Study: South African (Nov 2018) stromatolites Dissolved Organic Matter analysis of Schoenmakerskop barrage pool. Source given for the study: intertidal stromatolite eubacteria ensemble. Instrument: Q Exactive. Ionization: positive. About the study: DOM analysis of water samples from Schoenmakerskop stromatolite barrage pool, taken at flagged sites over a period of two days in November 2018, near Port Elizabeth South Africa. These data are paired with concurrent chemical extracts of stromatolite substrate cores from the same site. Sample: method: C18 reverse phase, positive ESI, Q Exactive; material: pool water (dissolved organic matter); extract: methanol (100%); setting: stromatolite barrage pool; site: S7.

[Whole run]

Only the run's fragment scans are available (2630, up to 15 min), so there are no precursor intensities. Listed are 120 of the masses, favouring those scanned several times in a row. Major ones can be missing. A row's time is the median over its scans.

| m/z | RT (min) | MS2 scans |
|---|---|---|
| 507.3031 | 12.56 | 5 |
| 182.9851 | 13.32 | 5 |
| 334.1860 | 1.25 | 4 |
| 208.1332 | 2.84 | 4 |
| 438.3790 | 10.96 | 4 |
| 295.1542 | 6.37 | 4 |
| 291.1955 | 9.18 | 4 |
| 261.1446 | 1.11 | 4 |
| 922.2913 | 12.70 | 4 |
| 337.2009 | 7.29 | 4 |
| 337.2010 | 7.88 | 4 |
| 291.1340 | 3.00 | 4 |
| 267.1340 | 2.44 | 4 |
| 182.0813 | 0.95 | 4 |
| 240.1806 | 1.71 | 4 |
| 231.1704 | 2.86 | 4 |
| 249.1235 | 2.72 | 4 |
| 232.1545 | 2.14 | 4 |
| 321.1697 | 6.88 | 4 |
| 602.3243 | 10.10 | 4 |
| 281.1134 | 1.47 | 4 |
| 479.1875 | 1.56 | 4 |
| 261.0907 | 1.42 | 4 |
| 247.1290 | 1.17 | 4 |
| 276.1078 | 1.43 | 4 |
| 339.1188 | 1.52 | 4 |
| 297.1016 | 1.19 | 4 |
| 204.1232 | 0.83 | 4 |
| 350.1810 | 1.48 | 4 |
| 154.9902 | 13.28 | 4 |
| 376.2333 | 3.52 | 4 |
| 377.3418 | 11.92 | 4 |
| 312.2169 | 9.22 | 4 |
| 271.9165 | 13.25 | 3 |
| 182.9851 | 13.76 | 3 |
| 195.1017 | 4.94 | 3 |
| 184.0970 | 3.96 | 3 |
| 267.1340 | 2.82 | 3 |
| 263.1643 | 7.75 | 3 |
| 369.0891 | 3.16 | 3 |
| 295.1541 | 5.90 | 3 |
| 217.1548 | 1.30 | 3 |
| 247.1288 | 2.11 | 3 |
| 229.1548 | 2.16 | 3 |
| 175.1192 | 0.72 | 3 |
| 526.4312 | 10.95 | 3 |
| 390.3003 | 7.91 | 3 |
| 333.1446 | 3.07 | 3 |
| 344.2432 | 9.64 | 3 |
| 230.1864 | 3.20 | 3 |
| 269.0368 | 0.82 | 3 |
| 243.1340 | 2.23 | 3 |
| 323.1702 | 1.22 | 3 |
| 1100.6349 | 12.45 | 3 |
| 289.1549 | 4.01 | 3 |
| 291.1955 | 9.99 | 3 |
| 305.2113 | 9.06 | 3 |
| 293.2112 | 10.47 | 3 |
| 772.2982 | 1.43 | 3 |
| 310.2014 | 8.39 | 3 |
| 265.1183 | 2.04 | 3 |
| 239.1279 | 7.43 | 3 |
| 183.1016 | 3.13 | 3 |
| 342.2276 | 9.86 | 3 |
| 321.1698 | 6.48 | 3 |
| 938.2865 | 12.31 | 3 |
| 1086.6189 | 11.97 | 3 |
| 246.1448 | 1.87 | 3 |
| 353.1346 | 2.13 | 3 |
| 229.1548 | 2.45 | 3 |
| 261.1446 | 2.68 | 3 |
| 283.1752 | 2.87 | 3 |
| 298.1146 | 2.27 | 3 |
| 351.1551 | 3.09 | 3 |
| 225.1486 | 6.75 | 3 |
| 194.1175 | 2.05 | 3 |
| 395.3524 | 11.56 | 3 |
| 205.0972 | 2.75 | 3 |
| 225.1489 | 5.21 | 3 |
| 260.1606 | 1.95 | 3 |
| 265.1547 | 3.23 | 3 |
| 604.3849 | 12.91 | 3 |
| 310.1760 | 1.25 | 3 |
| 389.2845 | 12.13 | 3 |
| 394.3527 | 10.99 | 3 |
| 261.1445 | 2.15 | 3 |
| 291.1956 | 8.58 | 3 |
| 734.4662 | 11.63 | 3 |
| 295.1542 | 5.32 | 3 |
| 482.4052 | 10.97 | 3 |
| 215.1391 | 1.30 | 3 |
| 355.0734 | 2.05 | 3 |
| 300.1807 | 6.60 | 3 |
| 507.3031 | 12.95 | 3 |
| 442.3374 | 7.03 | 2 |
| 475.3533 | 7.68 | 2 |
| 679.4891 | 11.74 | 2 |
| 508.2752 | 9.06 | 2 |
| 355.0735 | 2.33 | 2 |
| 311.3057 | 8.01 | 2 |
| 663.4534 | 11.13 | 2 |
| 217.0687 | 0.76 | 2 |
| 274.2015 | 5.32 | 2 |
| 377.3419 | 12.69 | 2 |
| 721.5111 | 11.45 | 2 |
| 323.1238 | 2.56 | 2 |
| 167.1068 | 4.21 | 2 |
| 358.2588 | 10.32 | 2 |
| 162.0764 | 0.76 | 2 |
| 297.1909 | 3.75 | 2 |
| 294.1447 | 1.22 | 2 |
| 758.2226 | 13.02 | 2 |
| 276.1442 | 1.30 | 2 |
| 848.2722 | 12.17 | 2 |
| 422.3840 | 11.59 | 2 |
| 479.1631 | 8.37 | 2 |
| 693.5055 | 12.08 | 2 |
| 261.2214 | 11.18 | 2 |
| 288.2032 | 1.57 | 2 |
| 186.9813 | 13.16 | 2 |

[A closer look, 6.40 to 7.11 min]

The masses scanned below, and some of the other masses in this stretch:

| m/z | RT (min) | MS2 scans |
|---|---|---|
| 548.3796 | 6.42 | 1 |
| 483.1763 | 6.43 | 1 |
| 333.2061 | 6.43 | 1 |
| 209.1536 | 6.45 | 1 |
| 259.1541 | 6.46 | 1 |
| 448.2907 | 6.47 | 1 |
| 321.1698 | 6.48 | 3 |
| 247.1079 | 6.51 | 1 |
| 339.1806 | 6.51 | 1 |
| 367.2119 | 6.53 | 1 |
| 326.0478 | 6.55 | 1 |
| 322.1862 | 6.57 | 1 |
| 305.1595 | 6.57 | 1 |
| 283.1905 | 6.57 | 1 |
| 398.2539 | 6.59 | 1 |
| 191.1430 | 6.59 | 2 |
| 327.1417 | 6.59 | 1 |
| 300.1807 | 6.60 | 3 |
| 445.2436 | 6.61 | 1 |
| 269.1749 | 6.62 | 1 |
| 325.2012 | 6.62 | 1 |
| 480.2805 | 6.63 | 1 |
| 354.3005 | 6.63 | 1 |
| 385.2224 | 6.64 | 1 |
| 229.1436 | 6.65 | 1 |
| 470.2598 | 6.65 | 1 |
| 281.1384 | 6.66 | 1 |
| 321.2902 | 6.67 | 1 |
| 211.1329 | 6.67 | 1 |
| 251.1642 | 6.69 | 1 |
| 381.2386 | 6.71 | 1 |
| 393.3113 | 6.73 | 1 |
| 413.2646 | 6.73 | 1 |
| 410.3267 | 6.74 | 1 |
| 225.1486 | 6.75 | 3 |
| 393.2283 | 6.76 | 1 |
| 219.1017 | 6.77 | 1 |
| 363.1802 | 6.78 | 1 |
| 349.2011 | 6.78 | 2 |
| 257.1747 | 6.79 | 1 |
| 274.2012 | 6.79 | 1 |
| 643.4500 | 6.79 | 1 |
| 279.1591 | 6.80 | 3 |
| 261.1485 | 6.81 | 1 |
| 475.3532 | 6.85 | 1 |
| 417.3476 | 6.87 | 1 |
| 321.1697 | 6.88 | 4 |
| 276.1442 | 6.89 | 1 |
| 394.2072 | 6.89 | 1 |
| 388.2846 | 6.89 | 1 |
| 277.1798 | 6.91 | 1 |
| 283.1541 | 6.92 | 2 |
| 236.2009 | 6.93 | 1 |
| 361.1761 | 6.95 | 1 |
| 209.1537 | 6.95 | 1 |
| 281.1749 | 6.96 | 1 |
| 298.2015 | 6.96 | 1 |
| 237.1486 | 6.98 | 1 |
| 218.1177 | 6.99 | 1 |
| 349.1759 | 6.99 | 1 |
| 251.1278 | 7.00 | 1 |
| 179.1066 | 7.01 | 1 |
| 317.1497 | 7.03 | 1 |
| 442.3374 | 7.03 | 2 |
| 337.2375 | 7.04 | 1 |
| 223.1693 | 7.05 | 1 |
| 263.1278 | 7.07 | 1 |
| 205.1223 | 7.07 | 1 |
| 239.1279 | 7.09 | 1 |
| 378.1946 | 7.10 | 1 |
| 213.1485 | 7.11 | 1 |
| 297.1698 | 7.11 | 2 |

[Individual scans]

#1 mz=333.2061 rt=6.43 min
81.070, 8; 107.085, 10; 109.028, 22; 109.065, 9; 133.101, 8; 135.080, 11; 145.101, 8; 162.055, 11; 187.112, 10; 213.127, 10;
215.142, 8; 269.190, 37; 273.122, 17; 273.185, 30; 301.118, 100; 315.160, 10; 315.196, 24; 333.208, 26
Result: C20H29O4+; most likely C20H28O4 as [M+H]+. No structure assigned.
Assigned peaks: 81.070 C6H9+; 107.085 C8H11+; 109.028 C6H5O2+; 109.065 C7H9O+; 135.080 C9H11O+; 187.112 C13H15O+; 213.127 C15H17O+; 215.142 C15H19O+; 269.190 C19H25O+ (CH2O2 + H2O lost); 273.185 C18H25O2+ (C2H4O2 lost); 315.196 C20H27O3+ (H2O lost); 333.208 C20H29O4+ (precursor)

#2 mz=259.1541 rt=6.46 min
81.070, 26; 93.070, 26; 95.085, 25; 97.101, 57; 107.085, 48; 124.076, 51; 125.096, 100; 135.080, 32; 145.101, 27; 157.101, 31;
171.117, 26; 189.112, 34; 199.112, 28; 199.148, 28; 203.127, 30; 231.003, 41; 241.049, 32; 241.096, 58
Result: Best ion formula, uncertain: C13H23O5+.
Assigned peaks: 81.070 C6H9+; 93.070 C7H9+; 95.085 C7H11+; 97.101 C7H13+; 107.085 C8H11+; 125.096 C8H13O+; 135.080 C9H11O+; 157.101 C12H13+; 189.112 C9H17O4+ (C4H6O lost); 203.127 C10H19O4+ (C3H4O lost)

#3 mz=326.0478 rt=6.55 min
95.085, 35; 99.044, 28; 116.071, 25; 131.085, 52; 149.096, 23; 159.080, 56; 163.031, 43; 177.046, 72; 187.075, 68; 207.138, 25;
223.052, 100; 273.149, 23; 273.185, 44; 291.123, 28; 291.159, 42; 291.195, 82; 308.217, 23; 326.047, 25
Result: By mass alone: 116.071 C5H10NO2+, 99.044 C5H7O2+, 95.085 C7H11+.

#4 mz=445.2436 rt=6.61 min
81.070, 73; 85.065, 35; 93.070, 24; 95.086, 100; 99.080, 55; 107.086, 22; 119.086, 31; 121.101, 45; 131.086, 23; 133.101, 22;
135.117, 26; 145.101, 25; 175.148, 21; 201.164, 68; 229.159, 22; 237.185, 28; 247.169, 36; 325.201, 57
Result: C22H37O9+; most likely C22H36O9 as [M+H]+. No structure assigned.
Assigned peaks: 81.070 C6H9+; 85.065 C5H9O+; 93.070 C7H9+; 95.086 C7H11+; 99.080 C6H11O+; 107.086 C8H11+; 119.086 C9H11+; 131.086 C10H11+; 135.117 C10H15+; 175.148 C13H19+; 201.164 C15H21+; 229.159 C16H21O+; 237.185 C15H25O2+; 247.169 C16H23O2+; 325.201 C18H29O5+

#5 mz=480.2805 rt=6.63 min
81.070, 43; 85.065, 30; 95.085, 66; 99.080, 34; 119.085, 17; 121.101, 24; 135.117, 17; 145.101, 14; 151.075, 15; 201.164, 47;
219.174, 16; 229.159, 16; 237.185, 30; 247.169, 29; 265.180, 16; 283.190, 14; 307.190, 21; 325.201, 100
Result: C22H42NO10+; most likely C22H38O10 as [M+NH4]+. No structure assigned.
Assigned peaks: 81.070 C6H9+; 85.065 C5H9O+; 95.085 C7H11+; 99.080 C6H11O+; 119.085 C9H11+; 135.117 C10H15+; 151.075 C9H11O2+; 201.164 C15H21+; 219.174 C15H23O+; 229.159 C16H21O+; 237.185 C15H25O2+; 247.169 C16H23O2+; 283.190 C16H27O4+

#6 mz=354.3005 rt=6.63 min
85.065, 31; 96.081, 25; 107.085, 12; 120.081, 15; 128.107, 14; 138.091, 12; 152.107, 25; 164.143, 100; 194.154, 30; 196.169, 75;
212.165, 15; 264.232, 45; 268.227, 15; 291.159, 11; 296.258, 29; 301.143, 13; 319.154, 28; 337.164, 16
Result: Ion formula C21H40NO3+; adduct and structure open.
Assigned peaks: 85.065 C5H9O+; 96.081 C6H10N+; 107.085 C8H11+; 120.081 C8H10N+; 128.107 C7H14NO+; 138.091 C8H12NO+; 152.107 C9H14NO+; 164.143 C11H18N+; 194.154 C12H20NO+; 196.169 C12H22NO+; 212.165 C12H22NO2+; 264.232 C17H30NO+ (C4H10O2 lost); 268.227 C16H30NO2+ (C5H10O lost); 296.258 C18H34NO2+ (C3H6O lost)

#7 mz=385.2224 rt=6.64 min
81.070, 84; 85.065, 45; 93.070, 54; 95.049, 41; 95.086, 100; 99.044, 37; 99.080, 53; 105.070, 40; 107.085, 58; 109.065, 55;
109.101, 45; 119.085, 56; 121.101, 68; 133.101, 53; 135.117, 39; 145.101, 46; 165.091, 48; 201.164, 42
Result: Ion formula C20H33O7+; adduct and structure open.
Assigned peaks: 81.070 C6H9+; 85.065 C5H9O+; 93.070 C7H9+; 95.049 C6H7O+; 95.086 C7H11+; 99.044 C5H7O2+; 99.080 C6H11O+; 105.070 C8H9+; 107.085 C8H11+; 109.065 C7H9O+; 109.101 C8H13+; 119.085 C9H11+; 135.117 C10H15+; 165.091 C10H13O2+; 201.164 C15H21+

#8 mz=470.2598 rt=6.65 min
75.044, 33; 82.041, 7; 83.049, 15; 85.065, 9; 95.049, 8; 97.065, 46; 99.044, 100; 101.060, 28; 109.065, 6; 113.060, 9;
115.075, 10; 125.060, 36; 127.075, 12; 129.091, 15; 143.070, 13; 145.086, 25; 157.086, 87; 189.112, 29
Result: C20H40NO11+; most likely C20H36O11 as [M+NH4]+. No structure assigned.
Structure candidates for C20H36O11 [M+NH4]+, most likely first: COC1OC(C)C(OC)C(C)(OC2OC(CO)C(OC)C(OC)C2OC(C)=O)C1OC, p=0.10; other, p=0.90
Assigned peaks: 75.044 C3H7O2+; 83.049 C5H7O+; 85.065 C5H9O+; 95.049 C6H7O+; 97.065 C6H9O+; 99.044 C5H7O2+; 101.060 C5H9O2+; 109.065 C7H9O+; 113.060 C6H9O2+; 115.075 C6H11O2+; 125.060 C7H9O2+; 127.075 C7H11O2+; 129.091 C7H13O2+; 143.070 C7H11O3+; 157.086 C8H13O3+; 189.112 C9H17O4+

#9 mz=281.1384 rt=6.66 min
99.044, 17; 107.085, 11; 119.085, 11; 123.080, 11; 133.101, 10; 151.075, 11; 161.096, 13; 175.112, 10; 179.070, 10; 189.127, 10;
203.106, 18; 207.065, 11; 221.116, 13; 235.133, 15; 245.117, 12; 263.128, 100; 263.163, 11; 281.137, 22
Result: [M+H]+ of C15H20O5; a weak lead is CC1C(=O)OC2C1CCC1(C)C(=O)C(=O)C(O)C(C)C21 or something close to it.
Structure candidates for C15H20O5 [M+H]+, most likely first: CC1C(=O)OC2C1CCC1(C)C(=O)C(=O)C(O)C(C)C21, p=0.27; hirsutinolide, CC1CCC2=C(CO)C(=O)OC2=CC2(C)CCC1(O)O2, p=0.04; other, p=0.69
Assigned peaks: 99.044 C5H7O2+; 107.085 C8H11+; 119.085 C9H11+; 151.075 C9H11O2+; 161.096 C11H13O+; 175.112 C12H15O+; 179.070 C10H11O3+; 189.127 C13H17O+ (C2H4O4 lost); 203.106 C13H15O2+ (C2H6O3 lost); 207.065 C11H11O4+ (C4H10O lost); 235.133 C14H19O3+ (CH2O2 lost); 245.117 C15H17O3+ (2 H2O lost); 263.128 C15H19O4+ (H2O lost); 281.137 C15H21O5+ (precursor)

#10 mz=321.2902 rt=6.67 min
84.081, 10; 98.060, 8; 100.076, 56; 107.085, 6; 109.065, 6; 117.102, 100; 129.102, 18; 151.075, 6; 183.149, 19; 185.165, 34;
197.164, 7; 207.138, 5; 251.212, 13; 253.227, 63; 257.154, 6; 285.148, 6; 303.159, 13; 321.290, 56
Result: Best ion formula, uncertain: C20H37N2O+.
Assigned peaks: 84.081 C5H10N+; 98.060 C5H8NO+; 100.076 C5H10NO+; 107.085 C8H11+; 109.065 C7H9O+; 117.102 C5H13N2O+; 129.102 C6H13N2O+; 183.149 C10H19N2O+; 185.165 C10H21N2O+; 197.164 C11H21N2O+; 251.212 C15H27N2O+ (C5H10 lost); 253.227 C15H29N2O+ (C5H8 lost); 321.290 C20H37N2O+ (precursor)

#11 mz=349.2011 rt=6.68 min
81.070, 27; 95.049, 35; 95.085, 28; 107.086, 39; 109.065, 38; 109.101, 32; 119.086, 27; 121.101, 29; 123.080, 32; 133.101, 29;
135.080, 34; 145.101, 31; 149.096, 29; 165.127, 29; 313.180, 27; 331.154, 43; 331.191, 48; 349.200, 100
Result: C20H29O5+; most likely C20H28O5 as [M+H]+. No structure assigned.
Assigned peaks: 81.070 C6H9+; 95.049 C6H7O+; 95.085 C7H11+; 107.086 C8H11+; 109.065 C7H9O+; 109.101 C8H13+; 119.086 C9H11+; 135.080 C9H11O+; 149.096 C10H13O+; 165.127 C11H17O+; 313.180 C20H25O3+ (2 H2O lost); 331.191 C20H27O4+ (H2O lost); 349.200 C20H29O5+ (precursor)

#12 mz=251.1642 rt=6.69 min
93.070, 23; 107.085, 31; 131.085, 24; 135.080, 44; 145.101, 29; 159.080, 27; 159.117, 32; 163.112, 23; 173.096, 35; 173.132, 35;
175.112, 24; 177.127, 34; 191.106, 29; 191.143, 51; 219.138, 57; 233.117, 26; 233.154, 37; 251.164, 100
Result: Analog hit: a known compound | CC(C(=O)O)=C1CCC2(C)CCC(=O)C(C)C2C1=O | [M+H]+ | delta -13.9793 | +H2 -O. 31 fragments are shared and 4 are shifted. Likely C15H22O3, observed as [M+H]+. Likely change: a carbonyl reduced to CH2. The scaffold is a hypothesis.
Assigned peaks: 93.070 C7H9+; 107.085 C8H11+; 131.085 C10H11+; 135.080 C9H11O+; 159.117 C12H15+ (C3H8O3 lost); 163.112 C11H15O+ (C4H8O2 lost); 173.096 C12H13O+; 173.132 C13H17+ (C2H6O3 lost); 175.112 C12H15O+ (C3H8O2 lost); 177.127 C12H17O+ (C3H6O2 lost); 191.106 C12H15O2+ (C3H8O lost); 191.143 C13H19O+ (C2H4O2 lost); 219.138 C14H19O2+ (CH4O lost); 233.154 C15H21O2+ (H2O lost); 251.164 C15H23O3+ (precursor)

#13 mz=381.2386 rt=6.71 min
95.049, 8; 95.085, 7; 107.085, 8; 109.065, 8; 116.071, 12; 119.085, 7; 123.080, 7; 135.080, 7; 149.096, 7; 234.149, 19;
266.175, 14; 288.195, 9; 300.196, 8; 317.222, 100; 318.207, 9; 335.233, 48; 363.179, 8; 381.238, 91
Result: Best ion formula, uncertain: C20H33N2O5+.
Assigned peaks: 95.049 C6H7O+; 95.085 C7H11+; 107.085 C8H11+; 109.065 C7H9O+; 116.071 C5H10NO2+; 119.085 C9H11+; 135.080 C9H11O+; 149.096 C10H13O+; 234.149 C14H20NO2+; 266.175 C15H24NO3+; 288.195 C18H26NO2+ (C2H7NO3 lost); 300.196 C19H26NO2+; 317.222 C19H29N2O2+ (CH2O2 + H2O lost); 318.207 C19H28NO3+ (CH5NO2 lost); 335.233 C19H31N2O3+ (CH2O2 lost); 381.238 C20H33N2O5+ (precursor)

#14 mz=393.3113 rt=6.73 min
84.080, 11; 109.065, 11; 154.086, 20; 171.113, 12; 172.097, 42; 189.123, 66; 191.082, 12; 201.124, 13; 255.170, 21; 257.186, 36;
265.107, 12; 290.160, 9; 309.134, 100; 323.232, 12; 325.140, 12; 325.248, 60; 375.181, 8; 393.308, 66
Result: C23H41N2O3+; most likely C23H40N2O3 as [M+H]+. No structure assigned. A better scan would help confirm this.
Assigned peaks: 84.080 C5H10N+; 109.065 C7H9O+; 154.086 C8H12NO2+; 171.113 C8H15N2O2+; 172.097 C8H14NO3+; 189.123 C8H17N2O3+; 191.082 C10H11N2O2+; 201.124 C9H17N2O3+; 255.170 C13H23N2O3+; 257.186 C13H25N2O3+; 323.232 C18H31N2O3+ (C5H10 lost); 325.248 C18H33N2O3+ (C5H8 lost); 393.308 C23H41N2O3+ (precursor)

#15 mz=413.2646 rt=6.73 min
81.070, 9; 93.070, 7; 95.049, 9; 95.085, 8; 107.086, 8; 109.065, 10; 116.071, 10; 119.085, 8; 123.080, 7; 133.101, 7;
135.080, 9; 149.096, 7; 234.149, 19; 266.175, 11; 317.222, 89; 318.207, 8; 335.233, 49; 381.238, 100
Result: Precursor loses CH4O to 381.238. Tentative formulas, best first: C21H37N2O6+, score 0.81. The first would be C21H36N2O6 as [M+H]+. If C21H37N2O6+: assigned product ions: 381.238 C20H33N2O5+, 335.233 C19H31N2O3+, 318.207 C19H28NO3+, 317.222 C19H29N2O2+, 266.175 C15H24NO3+, 234.149 C14H20NO2+, 149.096 C10H13O+, 135.080 C9H11O+, 119.085 C9H11+, 116.071 C5H10NO2+, 109.065 C7H9O+, 107.086 C8H11+, 95.085 C7H11+, 95.049 C6H7O+, 93.070 C7H9+, 81.070 C6H9+.

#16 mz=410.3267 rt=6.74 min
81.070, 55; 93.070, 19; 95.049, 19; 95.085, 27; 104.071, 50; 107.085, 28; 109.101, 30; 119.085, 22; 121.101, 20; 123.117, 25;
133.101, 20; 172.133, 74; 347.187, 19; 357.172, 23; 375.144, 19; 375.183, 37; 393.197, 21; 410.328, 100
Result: Best ion formula, uncertain: C24H44NO4+.
Assigned peaks: 81.070 C6H9+; 93.070 C7H9+; 95.049 C6H7O+; 95.085 C7H11+; 104.071 C4H10NO2+; 107.085 C8H11+; 109.101 C8H13+; 119.085 C9H11+; 123.117 C9H15+; 172.133 C9H18NO2+; 410.328 C24H44NO4+ (precursor)

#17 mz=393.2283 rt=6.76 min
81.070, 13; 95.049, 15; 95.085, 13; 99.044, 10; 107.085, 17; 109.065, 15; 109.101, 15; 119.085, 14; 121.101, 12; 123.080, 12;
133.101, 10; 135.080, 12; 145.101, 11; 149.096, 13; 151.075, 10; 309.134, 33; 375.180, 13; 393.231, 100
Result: By mass alone: 151.075 C9H11O2+, 149.096 C10H13O+, 135.080 C9H11O+, 119.085 C9H11+, 109.101 C8H13+, 109.065 C7H9O+, 107.085 C8H11+, 99.044 C5H7O2+, 95.085 C7H11+, 95.049 C6H7O+, 81.070 C6H9+. Tentative formulas, best first: C23H29N4O2+, score 0.40.

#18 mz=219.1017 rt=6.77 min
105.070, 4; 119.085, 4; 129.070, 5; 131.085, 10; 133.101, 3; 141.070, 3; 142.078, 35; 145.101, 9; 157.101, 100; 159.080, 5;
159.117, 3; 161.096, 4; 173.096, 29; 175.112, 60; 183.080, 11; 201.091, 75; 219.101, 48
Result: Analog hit: Psilostachyin B | C=C1C(=O)OC2C1CCC(C)=C1CCC(=O)OC12C | [M+H]+ | delta -44.0262 | -C2H4O. 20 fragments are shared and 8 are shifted. Formula C13H14O3, [M+H]+. Treat the relationship as a lead only.
Assigned peaks: 105.070 C8H9+; 119.085 C9H11+; 129.070 C10H9+ (C3H6O3 lost); 131.085 C10H11+ (C3H4O3 lost); 141.070 C11H9+ (C2H6O3 lost); 142.078 C11H10+•; 157.101 C12H13+ (CH2O3 lost); 159.080 C11H11O+ (C2H4O2 lost); 161.096 C11H13O+ (C2H2O2 lost); 173.096 C12H13O+ (CH2O2 lost); 175.112 C12H15O+ (CO2 lost); 183.080 C13H11O+ (2 H2O lost); 201.091 C13H13O2+ (H2O lost); 219.101 C13H15O3+ (precursor)

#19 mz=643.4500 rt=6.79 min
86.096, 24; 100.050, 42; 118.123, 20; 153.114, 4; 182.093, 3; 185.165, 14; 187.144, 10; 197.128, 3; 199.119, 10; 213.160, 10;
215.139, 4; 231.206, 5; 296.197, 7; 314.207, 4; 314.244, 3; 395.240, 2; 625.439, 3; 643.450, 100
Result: By mass alone: 153.114 C7H13N4+, 118.123 C6H16NO+, 100.050 C3H6N3O+, 86.096 C5H12N+.

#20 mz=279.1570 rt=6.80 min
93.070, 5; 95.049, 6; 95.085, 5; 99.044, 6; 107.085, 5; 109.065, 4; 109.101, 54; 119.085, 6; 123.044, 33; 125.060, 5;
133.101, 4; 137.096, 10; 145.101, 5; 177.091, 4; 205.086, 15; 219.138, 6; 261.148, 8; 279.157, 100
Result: Ion formula C14H24NaO4+; adduct and structure open. Another ion of the same compound would help confirm this.
Assigned peaks: 93.070 C7H9+; 95.049 C6H7O+; 95.085 C7H11+; 99.044 C5H7O2+; 107.085 C8H11+; 109.065 C7H9O+; 109.101 C8H13+; 119.085 C9H11+; 123.044 C7H7O2+; 125.060 C7H9O2+; 137.096 C9H13O+; 177.091 C11H13O2+; 219.138 C14H19O2+; 279.157 C14H24NaO4+ (precursor)

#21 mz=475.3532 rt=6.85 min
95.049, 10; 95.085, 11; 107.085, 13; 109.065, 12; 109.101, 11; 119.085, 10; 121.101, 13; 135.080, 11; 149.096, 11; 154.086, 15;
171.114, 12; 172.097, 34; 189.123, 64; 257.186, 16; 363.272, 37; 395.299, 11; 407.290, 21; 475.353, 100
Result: Precursor loses C5H8 to 407.290. By mass alone: 172.097 C8H14NO3+, 154.086 C8H12NO2+, 149.096 C10H13O+, 135.080 C9H11O+, 119.085 C9H11+, 109.101 C8H13+, 109.065 C7H9O+, 107.085 C8H11+, 95.085 C7H11+, 95.049 C6H7O+.

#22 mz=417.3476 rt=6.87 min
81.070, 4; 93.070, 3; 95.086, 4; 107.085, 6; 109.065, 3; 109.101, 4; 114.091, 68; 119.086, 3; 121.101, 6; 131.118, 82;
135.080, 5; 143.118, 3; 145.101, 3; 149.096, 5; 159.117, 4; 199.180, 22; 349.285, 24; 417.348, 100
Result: Best ion formula, uncertain: C26H45N2O2+.
Assigned peaks: 81.070 C6H9+; 93.070 C7H9+; 95.086 C7H11+; 107.085 C8H11+; 109.101 C8H13+; 114.091 C6H12NO+; 131.118 C6H15N2O+; 135.080 C9H11O+; 149.096 C10H13O+; 159.117 C12H15+; 199.180 C11H23N2O+; 349.285 C21H37N2O2+ (C5H8 lost); 417.348 C26H45N2O2+ (precursor)

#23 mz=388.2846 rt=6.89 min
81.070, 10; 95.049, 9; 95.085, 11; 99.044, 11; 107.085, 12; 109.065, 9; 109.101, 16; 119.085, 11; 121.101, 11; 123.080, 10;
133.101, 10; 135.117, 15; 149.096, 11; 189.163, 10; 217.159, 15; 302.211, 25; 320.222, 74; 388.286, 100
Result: Best ion formula, uncertain: C24H38NO3+. The call may need more than this one scan.
Assigned peaks: 81.070 C6H9+; 95.049 C6H7O+; 95.085 C7H11+; 99.044 C5H7O2+; 107.085 C8H11+; 109.065 C7H9O+; 109.101 C8H13+; 119.085 C9H11+; 135.117 C10H15+; 149.096 C10H13O+; 189.163 C14H21+; 217.159 C15H21O+; 302.211 C19H28NO2+ (C5H10O lost); 320.222 C19H30NO3+ (C5H8 lost); 388.286 C24H38NO3+ (precursor)

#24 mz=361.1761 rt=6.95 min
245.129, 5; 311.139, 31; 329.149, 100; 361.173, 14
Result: C19H25N2O5+; most likely C19H24N2O5 as [M+H]+. No structure assigned.
Assigned peaks: 245.129 C14H17N2O2+; 311.139 C18H19N2O3+; 329.149 C18H21N2O4+ (CH4O lost); 361.173 C19H25N2O5+ (precursor)

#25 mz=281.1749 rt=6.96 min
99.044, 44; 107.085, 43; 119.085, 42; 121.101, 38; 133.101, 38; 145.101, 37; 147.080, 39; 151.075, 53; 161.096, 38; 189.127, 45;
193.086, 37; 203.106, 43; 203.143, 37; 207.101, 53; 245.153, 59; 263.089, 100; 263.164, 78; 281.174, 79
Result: Ion formula C16H25O4+; adduct and structure open.
Assigned peaks: 99.044 C5H7O2+; 107.085 C8H11+; 119.085 C9H11+; 147.080 C10H11O+; 151.075 C9H11O2+; 161.096 C11H13O+; 189.127 C13H17O+ (C3H8O3 lost); 193.086 C11H13O3+ (C5H12O lost); 203.106 C13H15O2+; 203.143 C14H19O+ (C2H6O3 lost); 207.101 C12H15O3+ (C4H10O lost); 245.153 C16H21O2+ (2 H2O lost); 263.164 C16H23O3+ (H2O lost); 281.174 C16H25O4+ (precursor)

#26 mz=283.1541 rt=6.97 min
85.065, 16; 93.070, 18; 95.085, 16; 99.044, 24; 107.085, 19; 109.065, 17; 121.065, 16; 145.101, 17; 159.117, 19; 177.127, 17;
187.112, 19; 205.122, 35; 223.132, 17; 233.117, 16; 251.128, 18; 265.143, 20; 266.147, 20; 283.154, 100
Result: C15H23O5+; most likely C15H22O5 as [M+H]+. No structure assigned.
Structure candidates for C15H22O5 [M+H]+, most likely first: artemisinin, CC1CCC2C(C)C(=O)OC3OC4(C)CCC1C32OO4, p=0.12; CC1COC2OC3(C)CCC4C(C)C(=O)CC1C24OO3, p=0.07; CCC1C(=O)OC2OC3(C)CCC4CCCC1C42OO3, p=0.05; CC1CCC2CC(=O)OC3(C)OC4(C)CCC1C23OO4, p=0.04; CC12CC3OC4CCC(=O)OC4CC3OC1CCCO2, p=0.04; other, p=0.68
Assigned peaks: 85.065 C5H9O+; 93.070 C7H9+; 95.085 C7H11+; 99.044 C5H7O2+; 107.085 C8H11+; 109.065 C7H9O+; 121.065 C8H9O+; 159.117 C12H15+; 177.127 C12H17O+; 187.112 C13H15O+; 205.122 C13H17O2+ (C2H6O3 lost); 223.132 C13H19O3+ (C2H4O2 lost); 233.117 C14H17O3+; 251.128 C14H19O4+ (CH4O lost); 265.143 C15H21O4+ (H2O lost); 283.154 C15H23O5+ (precursor)

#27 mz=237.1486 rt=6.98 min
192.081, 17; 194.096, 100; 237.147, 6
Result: Ion formula C14H21O3+; adduct and structure open. A better scan would help confirm this. Some main peaks are unassigned, so the spectrum may be mixed.

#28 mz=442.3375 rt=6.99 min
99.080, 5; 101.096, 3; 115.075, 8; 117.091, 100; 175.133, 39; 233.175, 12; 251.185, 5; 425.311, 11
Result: [M+NH4]+ of C21H44O8; probably PPG (7), CC(O)COC(C)COC(C)COC(C)COC(C)COC(C)COC(C)CO or a near isomer. Likely class: Organooxygen compounds.
Structure candidates for C21H44O8 [M+NH4]+, most likely first: PPG (7), CC(O)COC(C)COC(C)COC(C)COC(C)COC(C)COC(C)CO, p=0.43; OCCCOCCCOCCCOCCCOCCCOCCCOCCCO, p=0.10; CC(O)COCC(C)OCC(C)OCC(C)OCC(C)OCC(C)OCC(C)O, p=0.07; other, p=0.40
Assigned peaks: 99.080 C6H11O+; 115.075 C6H11O2+; 117.091 C6H13O2+; 175.133 C9H19O3+; 233.175 C12H25O4+; 251.185 C12H27O5+; 425.311 C21H45O8+ (NH3 lost)

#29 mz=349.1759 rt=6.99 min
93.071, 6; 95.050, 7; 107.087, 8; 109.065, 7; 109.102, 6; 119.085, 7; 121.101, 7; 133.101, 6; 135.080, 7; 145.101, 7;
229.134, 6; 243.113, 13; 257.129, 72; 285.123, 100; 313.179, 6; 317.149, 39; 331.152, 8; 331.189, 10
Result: C18H25N2O5+; most likely C18H24N2O5 as [M+H]+. No structure assigned.
Assigned peaks: 109.065 C7H9O+; 119.085 C9H11+; 135.080 C9H11O+; 229.134 C14H17N2O+; 243.113 C14H15N2O2+; 257.129 C15H17N2O2+ (C3H8O3 lost); 285.123 C16H17N2O3+; 317.149 C17H21N2O4+ (CH4O lost)

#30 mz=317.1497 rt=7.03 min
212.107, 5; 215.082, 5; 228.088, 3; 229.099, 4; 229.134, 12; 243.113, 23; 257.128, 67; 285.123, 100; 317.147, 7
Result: C17H21N2O4+; most likely C17H20N2O4 as [M+H]+. No structure assigned.
Assigned peaks: 212.107 C14H14NO+; 215.082 C12H11N2O2+; 229.134 C14H17N2O+ (C3H4O3 lost); 243.113 C14H15N2O2+ (C3H6O2 lost); 257.128 C15H17N2O2+ (C2H4O2 lost); 285.123 C16H17N2O3+ (CH4O lost); 317.147 C17H21N2O4+ (precursor)

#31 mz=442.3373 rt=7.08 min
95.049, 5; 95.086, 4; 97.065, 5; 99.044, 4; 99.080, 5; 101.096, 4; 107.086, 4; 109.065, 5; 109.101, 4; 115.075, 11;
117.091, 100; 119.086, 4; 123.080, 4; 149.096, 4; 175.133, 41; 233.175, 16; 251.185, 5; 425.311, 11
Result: [M+NH4]+ of C21H44O8; probably PPG (7), CC(O)COC(C)COC(C)COC(C)COC(C)COC(C)COC(C)CO or a near isomer. Likely class: Organooxygen compounds.
Structure candidates for C21H44O8 [M+NH4]+, most likely first: PPG (7), CC(O)COC(C)COC(C)COC(C)COC(C)COC(C)COC(C)CO, p=0.43; OCCCOCCCOCCCOCCCOCCCOCCCOCCCO, p=0.10; CC(O)COCC(C)OCC(C)OCC(C)OCC(C)OCC(C)OCC(C)O, p=0.07; other, p=0.40
Assigned peaks: 95.049 C6H7O+; 97.065 C6H9O+; 99.080 C6H11O+; 101.096 C6H13O+; 107.086 C8H11+; 109.065 C7H9O+; 109.101 C8H13+; 115.075 C6H11O2+; 117.091 C6H13O2+; 175.133 C9H19O3+; 233.175 C12H25O4+; 251.185 C12H27O5+; 425.311 C21H45O8+ (NH3 lost)

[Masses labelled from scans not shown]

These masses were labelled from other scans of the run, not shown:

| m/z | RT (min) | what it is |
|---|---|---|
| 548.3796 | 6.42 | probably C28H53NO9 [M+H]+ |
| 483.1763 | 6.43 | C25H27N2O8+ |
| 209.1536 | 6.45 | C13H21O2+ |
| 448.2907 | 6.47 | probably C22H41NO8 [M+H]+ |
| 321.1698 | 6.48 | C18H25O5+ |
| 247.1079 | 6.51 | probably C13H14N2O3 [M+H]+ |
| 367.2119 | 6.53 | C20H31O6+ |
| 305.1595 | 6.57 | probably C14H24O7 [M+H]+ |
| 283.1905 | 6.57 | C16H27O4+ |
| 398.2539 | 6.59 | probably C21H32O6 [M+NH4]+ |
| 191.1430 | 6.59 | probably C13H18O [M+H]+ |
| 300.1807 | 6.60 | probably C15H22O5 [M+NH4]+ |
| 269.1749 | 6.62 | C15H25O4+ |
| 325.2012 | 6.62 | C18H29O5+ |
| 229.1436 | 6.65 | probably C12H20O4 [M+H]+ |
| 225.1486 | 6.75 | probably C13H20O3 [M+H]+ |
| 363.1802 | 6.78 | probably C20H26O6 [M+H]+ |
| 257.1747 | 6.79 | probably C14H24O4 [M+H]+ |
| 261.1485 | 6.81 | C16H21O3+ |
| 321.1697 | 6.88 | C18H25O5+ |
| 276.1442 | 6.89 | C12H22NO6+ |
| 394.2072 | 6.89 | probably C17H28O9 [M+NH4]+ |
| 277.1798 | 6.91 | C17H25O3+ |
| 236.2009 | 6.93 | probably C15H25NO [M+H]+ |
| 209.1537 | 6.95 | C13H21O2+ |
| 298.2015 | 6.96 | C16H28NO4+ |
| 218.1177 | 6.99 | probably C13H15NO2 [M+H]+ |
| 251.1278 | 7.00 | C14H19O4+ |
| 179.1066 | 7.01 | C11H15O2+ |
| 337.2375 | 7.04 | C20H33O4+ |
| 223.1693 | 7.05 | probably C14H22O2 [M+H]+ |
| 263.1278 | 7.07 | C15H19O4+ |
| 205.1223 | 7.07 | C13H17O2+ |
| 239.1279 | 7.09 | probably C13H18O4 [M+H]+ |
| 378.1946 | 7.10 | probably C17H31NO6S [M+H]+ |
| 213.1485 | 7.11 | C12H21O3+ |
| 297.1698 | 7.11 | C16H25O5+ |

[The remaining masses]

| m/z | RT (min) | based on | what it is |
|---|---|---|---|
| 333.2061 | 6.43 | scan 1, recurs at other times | probably C20H28O4 [M+H]+ (perhaps background, or a peak's tail) |
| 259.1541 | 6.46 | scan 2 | tentatively C13H23O5+ |
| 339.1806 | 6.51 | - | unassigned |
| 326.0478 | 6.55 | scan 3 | unassigned |
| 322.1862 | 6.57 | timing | probably [M+NH4]+ of the molecule that gives 305.1595 (C14H24O7) |
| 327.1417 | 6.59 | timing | probably [M+Na]+ of the molecule that gives 305.1595 (C14H24O7) |
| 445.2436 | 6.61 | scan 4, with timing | probably [M+H-H2O]+ of the molecule that gives 480.2805 (C22H38O10) |
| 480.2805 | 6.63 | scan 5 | probably C22H38O10 [M+NH4]+ |
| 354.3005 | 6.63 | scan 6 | C21H40NO3+ |
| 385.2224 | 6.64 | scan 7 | C20H33O7+ |
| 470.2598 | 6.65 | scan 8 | probably C20H36O11 [M+NH4]+ |
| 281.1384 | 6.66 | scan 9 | tentatively CC1C(=O)OC2C1CCC1(C)C(=O)C(=O)C(O)C(C)C21 or an isomer, C15H20O5 [M+H]+ |
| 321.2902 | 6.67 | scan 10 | tentatively C20H37N2O+ |
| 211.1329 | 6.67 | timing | probably [M+H-H2O]+ of the molecule that gives 229.1436 (C12H20O4) |
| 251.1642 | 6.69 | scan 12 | probably C15H22O3 [M+H]+ |
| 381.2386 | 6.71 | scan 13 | tentatively C20H33N2O5+ |
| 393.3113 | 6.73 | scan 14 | probably C23H40N2O3 [M+H]+ |
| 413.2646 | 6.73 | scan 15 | unassigned |
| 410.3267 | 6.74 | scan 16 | tentatively C24H44NO4+ |
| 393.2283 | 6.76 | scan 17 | unassigned |
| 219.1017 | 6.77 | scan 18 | probably C13H14O3 [M+H]+ |
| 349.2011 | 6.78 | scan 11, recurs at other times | probably C20H28O5 [M+H]+ (perhaps background, or a peak's tail) |
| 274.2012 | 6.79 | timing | probably [M+NH4]+ of the molecule that gives 257.1747 (C14H24O4) |
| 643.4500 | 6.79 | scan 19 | unassigned |
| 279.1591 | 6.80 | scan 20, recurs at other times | probably C14H24NaO4+ (perhaps background, or a peak's tail) |
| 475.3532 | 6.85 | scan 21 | unassigned |
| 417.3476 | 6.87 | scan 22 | tentatively C26H45N2O2+ |
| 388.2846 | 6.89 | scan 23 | tentatively C24H38NO3+ |
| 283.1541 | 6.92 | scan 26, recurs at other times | probably C15H22O5 [M+H]+ (perhaps background, or a peak's tail) |
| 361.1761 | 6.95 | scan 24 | probably C19H24N2O5 [M+H]+ |
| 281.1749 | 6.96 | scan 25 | C16H25O4+ |
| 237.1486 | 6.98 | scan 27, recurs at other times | probably C14H21O3+ (the spectrum may be mixed) (perhaps background, or a peak's tail) |
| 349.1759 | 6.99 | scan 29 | probably C18H24N2O5 [M+H]+ |
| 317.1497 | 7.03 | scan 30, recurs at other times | probably C17H20N2O4 [M+H]+ (perhaps background, or a peak's tail) |
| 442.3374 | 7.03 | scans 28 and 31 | likely PPG (7) or an isomer, C21H44O8 [M+NH4]+, usually a lab contaminant |

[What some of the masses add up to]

- At 6.57 min, 3 masses probably come from one molecule, C14H24O7: 305.1595 [M+H]+, 327.1417 [M+Na]+ and 322.1862 [M+NH4]+.
- At 6.63 min, 2 masses probably come from one molecule, C22H38O10: 480.2805 [M+NH4]+ and 445.2436 [M+H-H2O]+.
- At 6.65 min, 2 masses probably come from one molecule, C12H20O4: 229.1436 [M+H]+ and 211.1329 [M+H-H2O]+.
- At 6.79 min, 2 masses probably come from one molecule, C14H24O4: 257.1747 [M+H]+ and 274.2012 [M+NH4]+.